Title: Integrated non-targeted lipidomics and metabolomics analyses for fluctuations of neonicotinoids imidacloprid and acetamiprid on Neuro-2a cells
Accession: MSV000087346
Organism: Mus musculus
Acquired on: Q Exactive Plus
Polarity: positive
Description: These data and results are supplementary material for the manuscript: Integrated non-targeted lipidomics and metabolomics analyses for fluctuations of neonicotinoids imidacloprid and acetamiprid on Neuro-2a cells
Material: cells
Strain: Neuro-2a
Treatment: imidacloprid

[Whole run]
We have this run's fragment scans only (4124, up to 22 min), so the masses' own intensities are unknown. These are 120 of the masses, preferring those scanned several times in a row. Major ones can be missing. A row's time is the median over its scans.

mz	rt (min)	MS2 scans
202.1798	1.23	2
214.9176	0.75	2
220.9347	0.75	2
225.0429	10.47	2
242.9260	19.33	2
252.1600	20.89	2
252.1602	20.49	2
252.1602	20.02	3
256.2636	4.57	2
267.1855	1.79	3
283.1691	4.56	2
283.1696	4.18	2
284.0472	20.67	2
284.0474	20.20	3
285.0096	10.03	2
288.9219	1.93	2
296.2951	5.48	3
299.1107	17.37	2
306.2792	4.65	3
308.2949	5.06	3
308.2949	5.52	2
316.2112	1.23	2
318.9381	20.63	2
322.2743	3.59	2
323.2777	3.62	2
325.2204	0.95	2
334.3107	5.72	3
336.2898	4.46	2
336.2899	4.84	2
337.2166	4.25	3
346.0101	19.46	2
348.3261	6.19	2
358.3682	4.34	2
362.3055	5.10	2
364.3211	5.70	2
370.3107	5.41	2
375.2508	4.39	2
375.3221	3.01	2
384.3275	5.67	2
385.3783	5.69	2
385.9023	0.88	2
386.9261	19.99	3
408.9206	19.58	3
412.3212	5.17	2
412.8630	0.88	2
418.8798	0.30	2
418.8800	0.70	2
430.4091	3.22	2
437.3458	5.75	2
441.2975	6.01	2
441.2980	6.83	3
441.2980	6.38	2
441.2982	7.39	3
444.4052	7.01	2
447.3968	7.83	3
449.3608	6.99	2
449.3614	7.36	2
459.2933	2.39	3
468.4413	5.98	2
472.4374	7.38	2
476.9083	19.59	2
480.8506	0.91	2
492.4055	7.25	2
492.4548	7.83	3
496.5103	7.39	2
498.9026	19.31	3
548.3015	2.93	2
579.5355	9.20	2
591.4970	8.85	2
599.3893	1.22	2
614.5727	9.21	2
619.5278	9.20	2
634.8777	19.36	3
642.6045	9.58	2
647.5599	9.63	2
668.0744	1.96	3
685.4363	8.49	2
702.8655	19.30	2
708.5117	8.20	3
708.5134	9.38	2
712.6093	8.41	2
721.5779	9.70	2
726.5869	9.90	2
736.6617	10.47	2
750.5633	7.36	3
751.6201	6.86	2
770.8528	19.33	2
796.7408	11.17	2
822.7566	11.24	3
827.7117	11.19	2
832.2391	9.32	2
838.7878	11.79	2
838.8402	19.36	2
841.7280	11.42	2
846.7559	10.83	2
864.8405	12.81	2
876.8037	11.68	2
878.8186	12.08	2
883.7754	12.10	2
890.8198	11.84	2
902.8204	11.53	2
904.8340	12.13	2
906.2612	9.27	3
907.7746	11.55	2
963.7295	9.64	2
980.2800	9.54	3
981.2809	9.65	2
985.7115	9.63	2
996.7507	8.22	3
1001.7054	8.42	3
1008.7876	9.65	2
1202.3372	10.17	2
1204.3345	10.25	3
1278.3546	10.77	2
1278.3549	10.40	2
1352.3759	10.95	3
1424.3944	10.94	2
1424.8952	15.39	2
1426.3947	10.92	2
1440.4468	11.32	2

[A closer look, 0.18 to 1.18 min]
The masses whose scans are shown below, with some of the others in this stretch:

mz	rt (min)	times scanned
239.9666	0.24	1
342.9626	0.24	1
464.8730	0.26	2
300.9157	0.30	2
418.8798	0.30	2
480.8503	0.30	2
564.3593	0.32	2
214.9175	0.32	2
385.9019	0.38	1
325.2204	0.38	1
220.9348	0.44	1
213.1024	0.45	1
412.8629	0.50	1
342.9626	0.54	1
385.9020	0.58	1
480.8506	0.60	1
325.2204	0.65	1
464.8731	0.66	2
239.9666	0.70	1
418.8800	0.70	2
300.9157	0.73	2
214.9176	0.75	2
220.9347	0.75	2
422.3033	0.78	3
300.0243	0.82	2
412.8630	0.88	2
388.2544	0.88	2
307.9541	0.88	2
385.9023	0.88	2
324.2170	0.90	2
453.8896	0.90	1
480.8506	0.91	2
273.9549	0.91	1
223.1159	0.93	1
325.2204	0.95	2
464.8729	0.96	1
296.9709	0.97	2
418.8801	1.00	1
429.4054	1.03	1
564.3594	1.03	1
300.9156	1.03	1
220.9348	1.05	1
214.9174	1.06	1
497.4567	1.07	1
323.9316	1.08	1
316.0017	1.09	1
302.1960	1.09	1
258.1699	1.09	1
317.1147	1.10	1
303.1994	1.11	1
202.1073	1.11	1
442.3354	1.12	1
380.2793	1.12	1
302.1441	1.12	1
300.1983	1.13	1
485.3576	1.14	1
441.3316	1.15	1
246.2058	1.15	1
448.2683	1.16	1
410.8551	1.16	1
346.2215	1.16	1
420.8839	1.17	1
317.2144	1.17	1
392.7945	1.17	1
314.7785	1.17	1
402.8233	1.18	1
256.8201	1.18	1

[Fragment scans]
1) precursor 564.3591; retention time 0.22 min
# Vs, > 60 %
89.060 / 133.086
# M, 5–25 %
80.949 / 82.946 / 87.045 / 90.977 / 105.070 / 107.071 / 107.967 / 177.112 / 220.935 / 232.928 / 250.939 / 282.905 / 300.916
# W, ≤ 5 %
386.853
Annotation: Likely dodecaethylene glycol, OCCOCCOCCOCCOCCOCCOCCOCCOCCOCCOCCOCCO or a close isomer (C24H50O13, [M+NH4]+).
Peaks:
  87.045 C4H7O2+
  89.060 C4H9O2+
  105.070 C8H9+
  107.071 C4H11O3+
  133.086 C6H13O3+
  177.112 C8H17O4+
Structure candidates for C24H50O13 [M+NH4]+, most likely first:
  dodecaethylene glycol, OCCOCCOCCOCCOCCOCCOCCOCCOCCOCCOCCOCCO 0.39
  none of these 0.61

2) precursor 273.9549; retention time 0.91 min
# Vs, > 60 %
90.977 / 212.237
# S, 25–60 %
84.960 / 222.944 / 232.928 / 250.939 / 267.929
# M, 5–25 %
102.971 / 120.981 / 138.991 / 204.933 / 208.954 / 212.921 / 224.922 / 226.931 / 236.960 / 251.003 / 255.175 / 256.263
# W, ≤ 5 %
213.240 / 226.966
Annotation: Likely inorganic or metal-containing ion.

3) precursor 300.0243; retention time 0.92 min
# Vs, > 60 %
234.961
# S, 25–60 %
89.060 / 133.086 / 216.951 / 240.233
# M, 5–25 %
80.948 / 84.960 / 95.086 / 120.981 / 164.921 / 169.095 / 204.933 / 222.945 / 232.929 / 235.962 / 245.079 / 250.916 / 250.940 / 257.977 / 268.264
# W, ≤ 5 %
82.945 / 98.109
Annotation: Mass differences fit C3H6 to 257.977. Low-mass fragments fit 95.086 C7H11+, 89.060 C4H9O2+.

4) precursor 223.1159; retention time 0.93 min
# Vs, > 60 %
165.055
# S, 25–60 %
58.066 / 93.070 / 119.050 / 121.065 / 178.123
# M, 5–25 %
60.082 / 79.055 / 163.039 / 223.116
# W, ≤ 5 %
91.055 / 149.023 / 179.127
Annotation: The ion is C12H16NO3+. What was isolated is the M+1 isotope of that ion.

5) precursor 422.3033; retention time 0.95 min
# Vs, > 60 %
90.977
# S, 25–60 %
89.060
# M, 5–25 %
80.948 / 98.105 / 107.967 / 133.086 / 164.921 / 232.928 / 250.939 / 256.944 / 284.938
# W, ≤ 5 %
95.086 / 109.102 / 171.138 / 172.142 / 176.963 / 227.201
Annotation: The ion is C23H45KNO3+. Another ion of the same compound would help confirm this. Some main peaks are unassigned, so the spectrum may be mixed.

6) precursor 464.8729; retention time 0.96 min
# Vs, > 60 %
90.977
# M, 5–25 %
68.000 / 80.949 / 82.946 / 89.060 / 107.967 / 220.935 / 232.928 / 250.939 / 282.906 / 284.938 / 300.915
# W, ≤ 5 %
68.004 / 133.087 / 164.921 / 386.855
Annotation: Likely inorganic or metal-containing ion.

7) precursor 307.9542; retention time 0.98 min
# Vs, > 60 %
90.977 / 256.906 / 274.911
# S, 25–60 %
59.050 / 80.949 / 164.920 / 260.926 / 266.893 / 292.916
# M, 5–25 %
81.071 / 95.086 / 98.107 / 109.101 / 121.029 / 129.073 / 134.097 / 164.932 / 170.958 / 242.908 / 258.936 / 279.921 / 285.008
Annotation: Likely inorganic or metal-containing ion.

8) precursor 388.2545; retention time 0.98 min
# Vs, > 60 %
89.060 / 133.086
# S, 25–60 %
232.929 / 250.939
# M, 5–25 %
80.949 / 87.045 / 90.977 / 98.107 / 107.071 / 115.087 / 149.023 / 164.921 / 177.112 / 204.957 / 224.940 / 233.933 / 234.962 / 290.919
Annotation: Likely Octaethylene glycol, OCCOCCOCCOCCOCCOCCOCCOCCO (C16H34O9, [M+NH4]+). Likely class: Organooxygen compounds.
Peaks:
  87.045 C4H7O2+
  89.060 C4H9O2+ (*CCOCCO)
  107.071 C4H11O3+ (*OCCOCCO)
  133.086 C6H13O3+ (*CCOCCOCCO)
  149.023 C8H5O3+
  177.112 C8H17O4+ (*CCOCCOCCOCCO)
Structure candidates for C16H34O9 [M+NH4]+, most likely first:
  Octaethylene glycol, OCCOCCOCCOCCOCCOCCOCCOCCO 0.87
  none of these 0.13

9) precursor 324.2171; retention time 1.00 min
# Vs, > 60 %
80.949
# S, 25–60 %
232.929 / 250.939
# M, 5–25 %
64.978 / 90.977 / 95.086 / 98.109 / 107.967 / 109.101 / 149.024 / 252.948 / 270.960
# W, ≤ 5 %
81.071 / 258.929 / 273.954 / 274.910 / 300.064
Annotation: Ion C18H30NO4+, likely [M+NH4]+ of C18H26O4; structure open. Some main peaks are unassigned, so the spectrum may be mixed.

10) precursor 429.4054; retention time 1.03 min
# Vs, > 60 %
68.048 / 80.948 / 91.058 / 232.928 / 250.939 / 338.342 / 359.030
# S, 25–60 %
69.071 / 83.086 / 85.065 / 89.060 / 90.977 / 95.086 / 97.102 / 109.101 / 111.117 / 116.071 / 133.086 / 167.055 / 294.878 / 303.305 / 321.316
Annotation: Mass differences fit C3H9NO2 to 338.342. Low-mass fragments fit 116.071 C5H10NO2+, 111.117 C8H15+, 109.101 C8H13+, 97.102 C7H13+, 95.086 C7H11+, 89.060 C4H9O2+, 85.065 C5H9O+, 83.086 C6H11+, 69.071 C5H9+.

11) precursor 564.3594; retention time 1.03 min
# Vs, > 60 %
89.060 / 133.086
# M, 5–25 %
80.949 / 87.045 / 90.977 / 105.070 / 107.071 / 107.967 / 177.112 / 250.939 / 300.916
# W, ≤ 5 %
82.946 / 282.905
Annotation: Likely dodecaethylene glycol, OCCOCCOCCOCCOCCOCCOCCOCCOCCOCCOCCOCCO or a close isomer (C24H50O13, [M+NH4]+). Likely class: Organooxygen compounds.
Peaks:
  87.045 C4H7O2+
  89.060 C4H9O2+
  105.070 C8H9+
  107.071 C4H11O3+
  133.086 C6H13O3+
  177.112 C8H17O4+
Structure candidates for C24H50O13 [M+NH4]+, most likely first:
  dodecaethylene glycol, OCCOCCOCCOCCOCCOCCOCCOCCOCCOCCOCCOCCO 0.39
  none of these 0.61

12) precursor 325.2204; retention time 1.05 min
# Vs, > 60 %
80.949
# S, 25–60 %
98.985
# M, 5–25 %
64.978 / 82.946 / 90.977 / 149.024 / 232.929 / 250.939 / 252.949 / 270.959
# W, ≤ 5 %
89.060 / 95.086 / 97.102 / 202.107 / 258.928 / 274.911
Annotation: Ion formula probably C18H30NO4+. What was isolated is the M+1 isotope of that ion.

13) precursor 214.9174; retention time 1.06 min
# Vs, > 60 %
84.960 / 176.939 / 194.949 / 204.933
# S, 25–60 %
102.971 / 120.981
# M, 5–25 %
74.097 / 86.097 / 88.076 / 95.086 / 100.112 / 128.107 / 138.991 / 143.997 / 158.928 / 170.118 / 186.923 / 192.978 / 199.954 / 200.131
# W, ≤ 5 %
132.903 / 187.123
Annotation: Likely inorganic or metal-containing ion.

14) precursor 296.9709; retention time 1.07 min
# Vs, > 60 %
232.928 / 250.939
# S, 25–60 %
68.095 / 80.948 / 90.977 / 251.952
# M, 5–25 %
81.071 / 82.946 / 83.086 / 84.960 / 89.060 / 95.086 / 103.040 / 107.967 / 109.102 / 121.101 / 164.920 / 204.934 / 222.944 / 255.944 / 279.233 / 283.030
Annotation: Low-mass fragments fit 95.086 C7H11+, 89.060 C4H9O2+, 83.086 C6H11+, 81.071 C6H9+.

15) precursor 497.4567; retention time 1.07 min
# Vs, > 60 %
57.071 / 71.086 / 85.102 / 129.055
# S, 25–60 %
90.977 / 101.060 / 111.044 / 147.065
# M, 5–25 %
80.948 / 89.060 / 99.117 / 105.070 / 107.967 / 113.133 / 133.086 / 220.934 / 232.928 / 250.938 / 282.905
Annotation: Tentative formulas, best first: C31H61O4+, score 0.88. Top candidate: [M+H]+ of C31H60O4. Under C31H61O4+: assigned ions: 147.065 C6H11O4+, 129.055 C6H9O3+, 113.133 C8H17+, 111.044 C6H7O2+, 105.070 C8H9+, 101.060 C5H9O2+, 99.117 C7H15+, 85.102 C6H13+, 71.086 C5H11+, 57.071 C4H9+.

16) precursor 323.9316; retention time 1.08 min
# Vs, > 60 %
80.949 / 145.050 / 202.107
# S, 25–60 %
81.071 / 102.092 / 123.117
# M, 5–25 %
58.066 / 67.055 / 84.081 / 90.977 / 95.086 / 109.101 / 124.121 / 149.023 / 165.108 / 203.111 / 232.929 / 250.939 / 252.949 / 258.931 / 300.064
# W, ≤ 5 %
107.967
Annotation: Likely inorganic or metal-containing ion. A better scan would help confirm this.

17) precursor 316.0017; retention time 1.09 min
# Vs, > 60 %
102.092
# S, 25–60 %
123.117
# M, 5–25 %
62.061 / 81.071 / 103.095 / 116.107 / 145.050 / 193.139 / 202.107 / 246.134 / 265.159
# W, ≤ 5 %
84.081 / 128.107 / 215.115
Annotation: Low-mass fragments fit 102.092 C5H12NO+, 81.071 C6H9+, 62.061 C2H8NO+.

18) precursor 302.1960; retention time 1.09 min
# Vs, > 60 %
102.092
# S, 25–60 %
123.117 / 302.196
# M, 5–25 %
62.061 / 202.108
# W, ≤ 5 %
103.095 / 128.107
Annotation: Tentatively CC1(C)CC(OC(=O)CCC(=O)O)CC(C)(C)N1CCO or a related isomer (C15H27NO5, [M+H]+).
Peaks:
  62.061 C2H8NO+
  102.092 C5H12NO+
  128.107 C7H14NO+
  202.108 C9H16NO4+
  302.196 C15H28NO5+ precursor

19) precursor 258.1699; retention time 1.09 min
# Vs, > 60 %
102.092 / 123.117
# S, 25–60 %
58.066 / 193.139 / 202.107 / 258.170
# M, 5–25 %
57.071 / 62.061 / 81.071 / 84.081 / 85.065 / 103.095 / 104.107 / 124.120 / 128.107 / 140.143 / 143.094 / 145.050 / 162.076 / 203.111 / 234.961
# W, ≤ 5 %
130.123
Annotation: Ion C13H24NO4+, likely [M+H]+ of C13H23NO4; structure open.
Peaks:
  57.071 C4H9+
  58.066 C3H8N+
  62.061 C2H8NO+
  81.071 C6H9+
  84.081 C5H10N+
  85.065 C5H9O+
  102.092 C5H12NO+
  104.107 C5H14NO+
  128.107 C7H14NO+
  130.123 C7H16NO+
  140.143 C9H18N+
  145.050 C6H9O4+
  162.076 C6H12NO4+ (C7H12 lost)
  202.107 C9H16NO4+ (C4H8 lost)
  258.170 C13H24NO4+ precursor

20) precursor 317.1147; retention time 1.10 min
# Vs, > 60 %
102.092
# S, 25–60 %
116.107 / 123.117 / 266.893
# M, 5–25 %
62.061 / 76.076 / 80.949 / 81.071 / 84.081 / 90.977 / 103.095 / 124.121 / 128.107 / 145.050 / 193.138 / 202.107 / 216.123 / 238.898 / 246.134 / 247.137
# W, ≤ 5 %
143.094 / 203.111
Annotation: Low-mass fragments fit 102.092 C5H12NO+, 84.081 C5H10N+, 81.071 C6H9+, 76.076 C3H10NO+, 62.061 C2H8NO+. Tentative formulas, best first: C11H22N2NaO5S+, score 0.08.

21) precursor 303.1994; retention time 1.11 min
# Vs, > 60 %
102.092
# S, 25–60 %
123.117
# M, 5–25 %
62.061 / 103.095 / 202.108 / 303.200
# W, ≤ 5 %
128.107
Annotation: Ion C15H28NO5+, likely [M+H]+ of C15H27NO5; structure open. What was isolated is the M+1 isotope of that ion.

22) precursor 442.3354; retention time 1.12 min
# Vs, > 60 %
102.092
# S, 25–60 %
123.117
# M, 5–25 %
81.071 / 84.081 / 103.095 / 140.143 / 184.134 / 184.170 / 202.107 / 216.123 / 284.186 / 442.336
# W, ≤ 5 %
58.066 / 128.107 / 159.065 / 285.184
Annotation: Tentative formulas, best first: C25H48NO3S+, score 0.80. Top candidate: [M+H]+ of C25H47NO3S. Under C25H48NO3S+: fragment formulas: 184.170 C11H22NO+, 184.134 C10H18NO2+, 140.143 C9H18N+, 128.107 C7H14NO+, 102.092 C5H12NO+, 84.081 C5H10N+, 81.071 C6H9+, 58.066 C3H8N+.

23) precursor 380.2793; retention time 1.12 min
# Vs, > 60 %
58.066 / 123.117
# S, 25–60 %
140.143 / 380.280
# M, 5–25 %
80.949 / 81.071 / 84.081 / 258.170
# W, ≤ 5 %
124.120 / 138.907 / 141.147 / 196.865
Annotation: The ion is C22H38NO4+.
Peaks:
  58.066 C3H8N+
  81.071 C6H9+
  84.081 C5H10N+
  140.143 C9H18N+
  258.170 C13H24NO4+
  380.280 C22H38NO4+ precursor

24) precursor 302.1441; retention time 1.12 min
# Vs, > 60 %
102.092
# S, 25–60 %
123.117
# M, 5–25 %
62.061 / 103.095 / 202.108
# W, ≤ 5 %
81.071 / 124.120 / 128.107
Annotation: Low-mass fragments fit 102.092 C5H12NO+, 62.061 C2H8NO+. Tentative formulas, best first: C10H24NO9+, score 0.49.

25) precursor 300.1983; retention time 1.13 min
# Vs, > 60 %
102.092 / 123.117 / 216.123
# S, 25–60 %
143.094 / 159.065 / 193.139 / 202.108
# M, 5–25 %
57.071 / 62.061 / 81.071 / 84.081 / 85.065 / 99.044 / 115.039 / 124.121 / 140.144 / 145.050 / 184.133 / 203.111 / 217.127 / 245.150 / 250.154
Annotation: Low-mass fragments fit 140.144 C9H18N+, 102.092 C5H12NO+, 99.044 C5H7O2+, 85.065 C5H9O+, 84.081 C5H10N+, 81.071 C6H9+, 62.061 C2H8NO+, 57.071 C4H9+.

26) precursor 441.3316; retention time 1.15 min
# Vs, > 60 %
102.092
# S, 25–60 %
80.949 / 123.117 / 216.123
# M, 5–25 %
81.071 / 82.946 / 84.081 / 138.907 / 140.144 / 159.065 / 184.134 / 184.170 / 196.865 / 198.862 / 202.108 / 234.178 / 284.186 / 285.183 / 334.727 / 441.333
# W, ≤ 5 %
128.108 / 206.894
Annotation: Low-mass fragments fit 140.144 C9H18N+, 102.092 C5H12NO+, 84.081 C5H10N+, 81.071 C6H9+.

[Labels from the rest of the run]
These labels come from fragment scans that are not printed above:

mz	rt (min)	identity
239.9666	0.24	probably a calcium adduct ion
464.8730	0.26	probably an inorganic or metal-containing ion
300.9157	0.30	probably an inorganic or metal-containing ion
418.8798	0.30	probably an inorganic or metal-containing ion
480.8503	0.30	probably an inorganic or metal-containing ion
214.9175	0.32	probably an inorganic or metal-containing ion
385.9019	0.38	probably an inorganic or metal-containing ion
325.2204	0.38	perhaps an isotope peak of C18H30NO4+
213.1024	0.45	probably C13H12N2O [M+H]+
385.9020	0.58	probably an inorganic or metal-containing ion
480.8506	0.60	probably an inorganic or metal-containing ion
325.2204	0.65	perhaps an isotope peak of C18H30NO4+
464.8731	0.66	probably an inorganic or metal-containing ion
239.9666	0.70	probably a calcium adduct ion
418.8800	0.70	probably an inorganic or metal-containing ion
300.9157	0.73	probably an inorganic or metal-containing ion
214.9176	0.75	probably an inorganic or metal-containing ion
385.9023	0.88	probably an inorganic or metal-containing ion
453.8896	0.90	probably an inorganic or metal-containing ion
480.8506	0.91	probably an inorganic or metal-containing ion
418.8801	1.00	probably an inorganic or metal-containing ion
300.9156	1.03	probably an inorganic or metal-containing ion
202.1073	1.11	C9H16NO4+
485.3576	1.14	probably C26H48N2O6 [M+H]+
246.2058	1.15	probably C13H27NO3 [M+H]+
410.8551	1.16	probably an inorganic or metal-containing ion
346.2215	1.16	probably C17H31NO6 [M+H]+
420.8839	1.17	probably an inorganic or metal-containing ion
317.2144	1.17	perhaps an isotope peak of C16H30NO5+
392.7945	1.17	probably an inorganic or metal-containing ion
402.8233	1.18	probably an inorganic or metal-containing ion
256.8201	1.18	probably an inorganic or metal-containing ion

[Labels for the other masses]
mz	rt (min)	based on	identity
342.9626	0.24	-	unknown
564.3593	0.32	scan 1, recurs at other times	likely dodecaethylene glycol or an isomer, C24H50O13 [M+NH4]+, usually a lab contaminant (perhaps background, or a peak's tail)
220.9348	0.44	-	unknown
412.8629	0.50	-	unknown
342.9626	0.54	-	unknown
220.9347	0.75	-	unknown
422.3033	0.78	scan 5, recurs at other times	probably C23H45KNO3+ (the spectrum may be mixed) (perhaps background, or a peak's tail)
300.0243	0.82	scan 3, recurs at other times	unknown (perhaps background, or a peak's tail)
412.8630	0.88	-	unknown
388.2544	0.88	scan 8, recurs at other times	likely Octaethylene glycol, C16H34O9 [M+NH4]+, usually a lab contaminant (perhaps background, or a peak's tail)
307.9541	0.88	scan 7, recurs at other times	probably an inorganic or metal-containing ion (perhaps background, or a peak's tail)
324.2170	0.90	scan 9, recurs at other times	probably C18H26O4 [M+NH4]+ (the spectrum may be mixed) (perhaps background, or a peak's tail)
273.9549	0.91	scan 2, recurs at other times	probably an inorganic or metal-containing ion (perhaps background, or a peak's tail)
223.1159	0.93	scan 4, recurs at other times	perhaps an isotope peak of C12H16NO3+ (perhaps background, or a peak's tail)
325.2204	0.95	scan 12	perhaps an isotope peak of C18H30NO4+
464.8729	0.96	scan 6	probably an inorganic or metal-containing ion
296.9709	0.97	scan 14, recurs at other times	unknown (perhaps background, or a peak's tail)
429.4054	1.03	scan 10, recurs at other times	unknown (perhaps background, or a peak's tail)
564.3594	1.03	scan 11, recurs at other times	likely dodecaethylene glycol or an isomer, C24H50O13 [M+NH4]+, usually a lab contaminant (perhaps background, or a peak's tail)
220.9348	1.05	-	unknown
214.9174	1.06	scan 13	probably an inorganic or metal-containing ion
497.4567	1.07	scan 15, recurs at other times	unknown (perhaps background, or a peak's tail)
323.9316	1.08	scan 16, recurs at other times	probably an inorganic or metal-containing ion (perhaps background, or a peak's tail)
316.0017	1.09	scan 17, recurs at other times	unknown (perhaps background, or a peak's tail)
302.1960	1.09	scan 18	tentatively CC1(C)CC(OC(=O)CCC(=O)O)CC(C)(C)N1CCO or an isomer, C15H27NO5 [M+H]+, usually a lab contaminant
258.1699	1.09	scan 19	probably C13H23NO4 [M+H]+
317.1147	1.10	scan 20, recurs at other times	unknown (perhaps background, or a peak's tail)
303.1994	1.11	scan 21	perhaps an isotope peak of C15H28NO5+
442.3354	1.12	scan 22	unknown
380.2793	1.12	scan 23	C22H38NO4+
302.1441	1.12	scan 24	unknown
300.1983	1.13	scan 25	unknown
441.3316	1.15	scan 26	unknown
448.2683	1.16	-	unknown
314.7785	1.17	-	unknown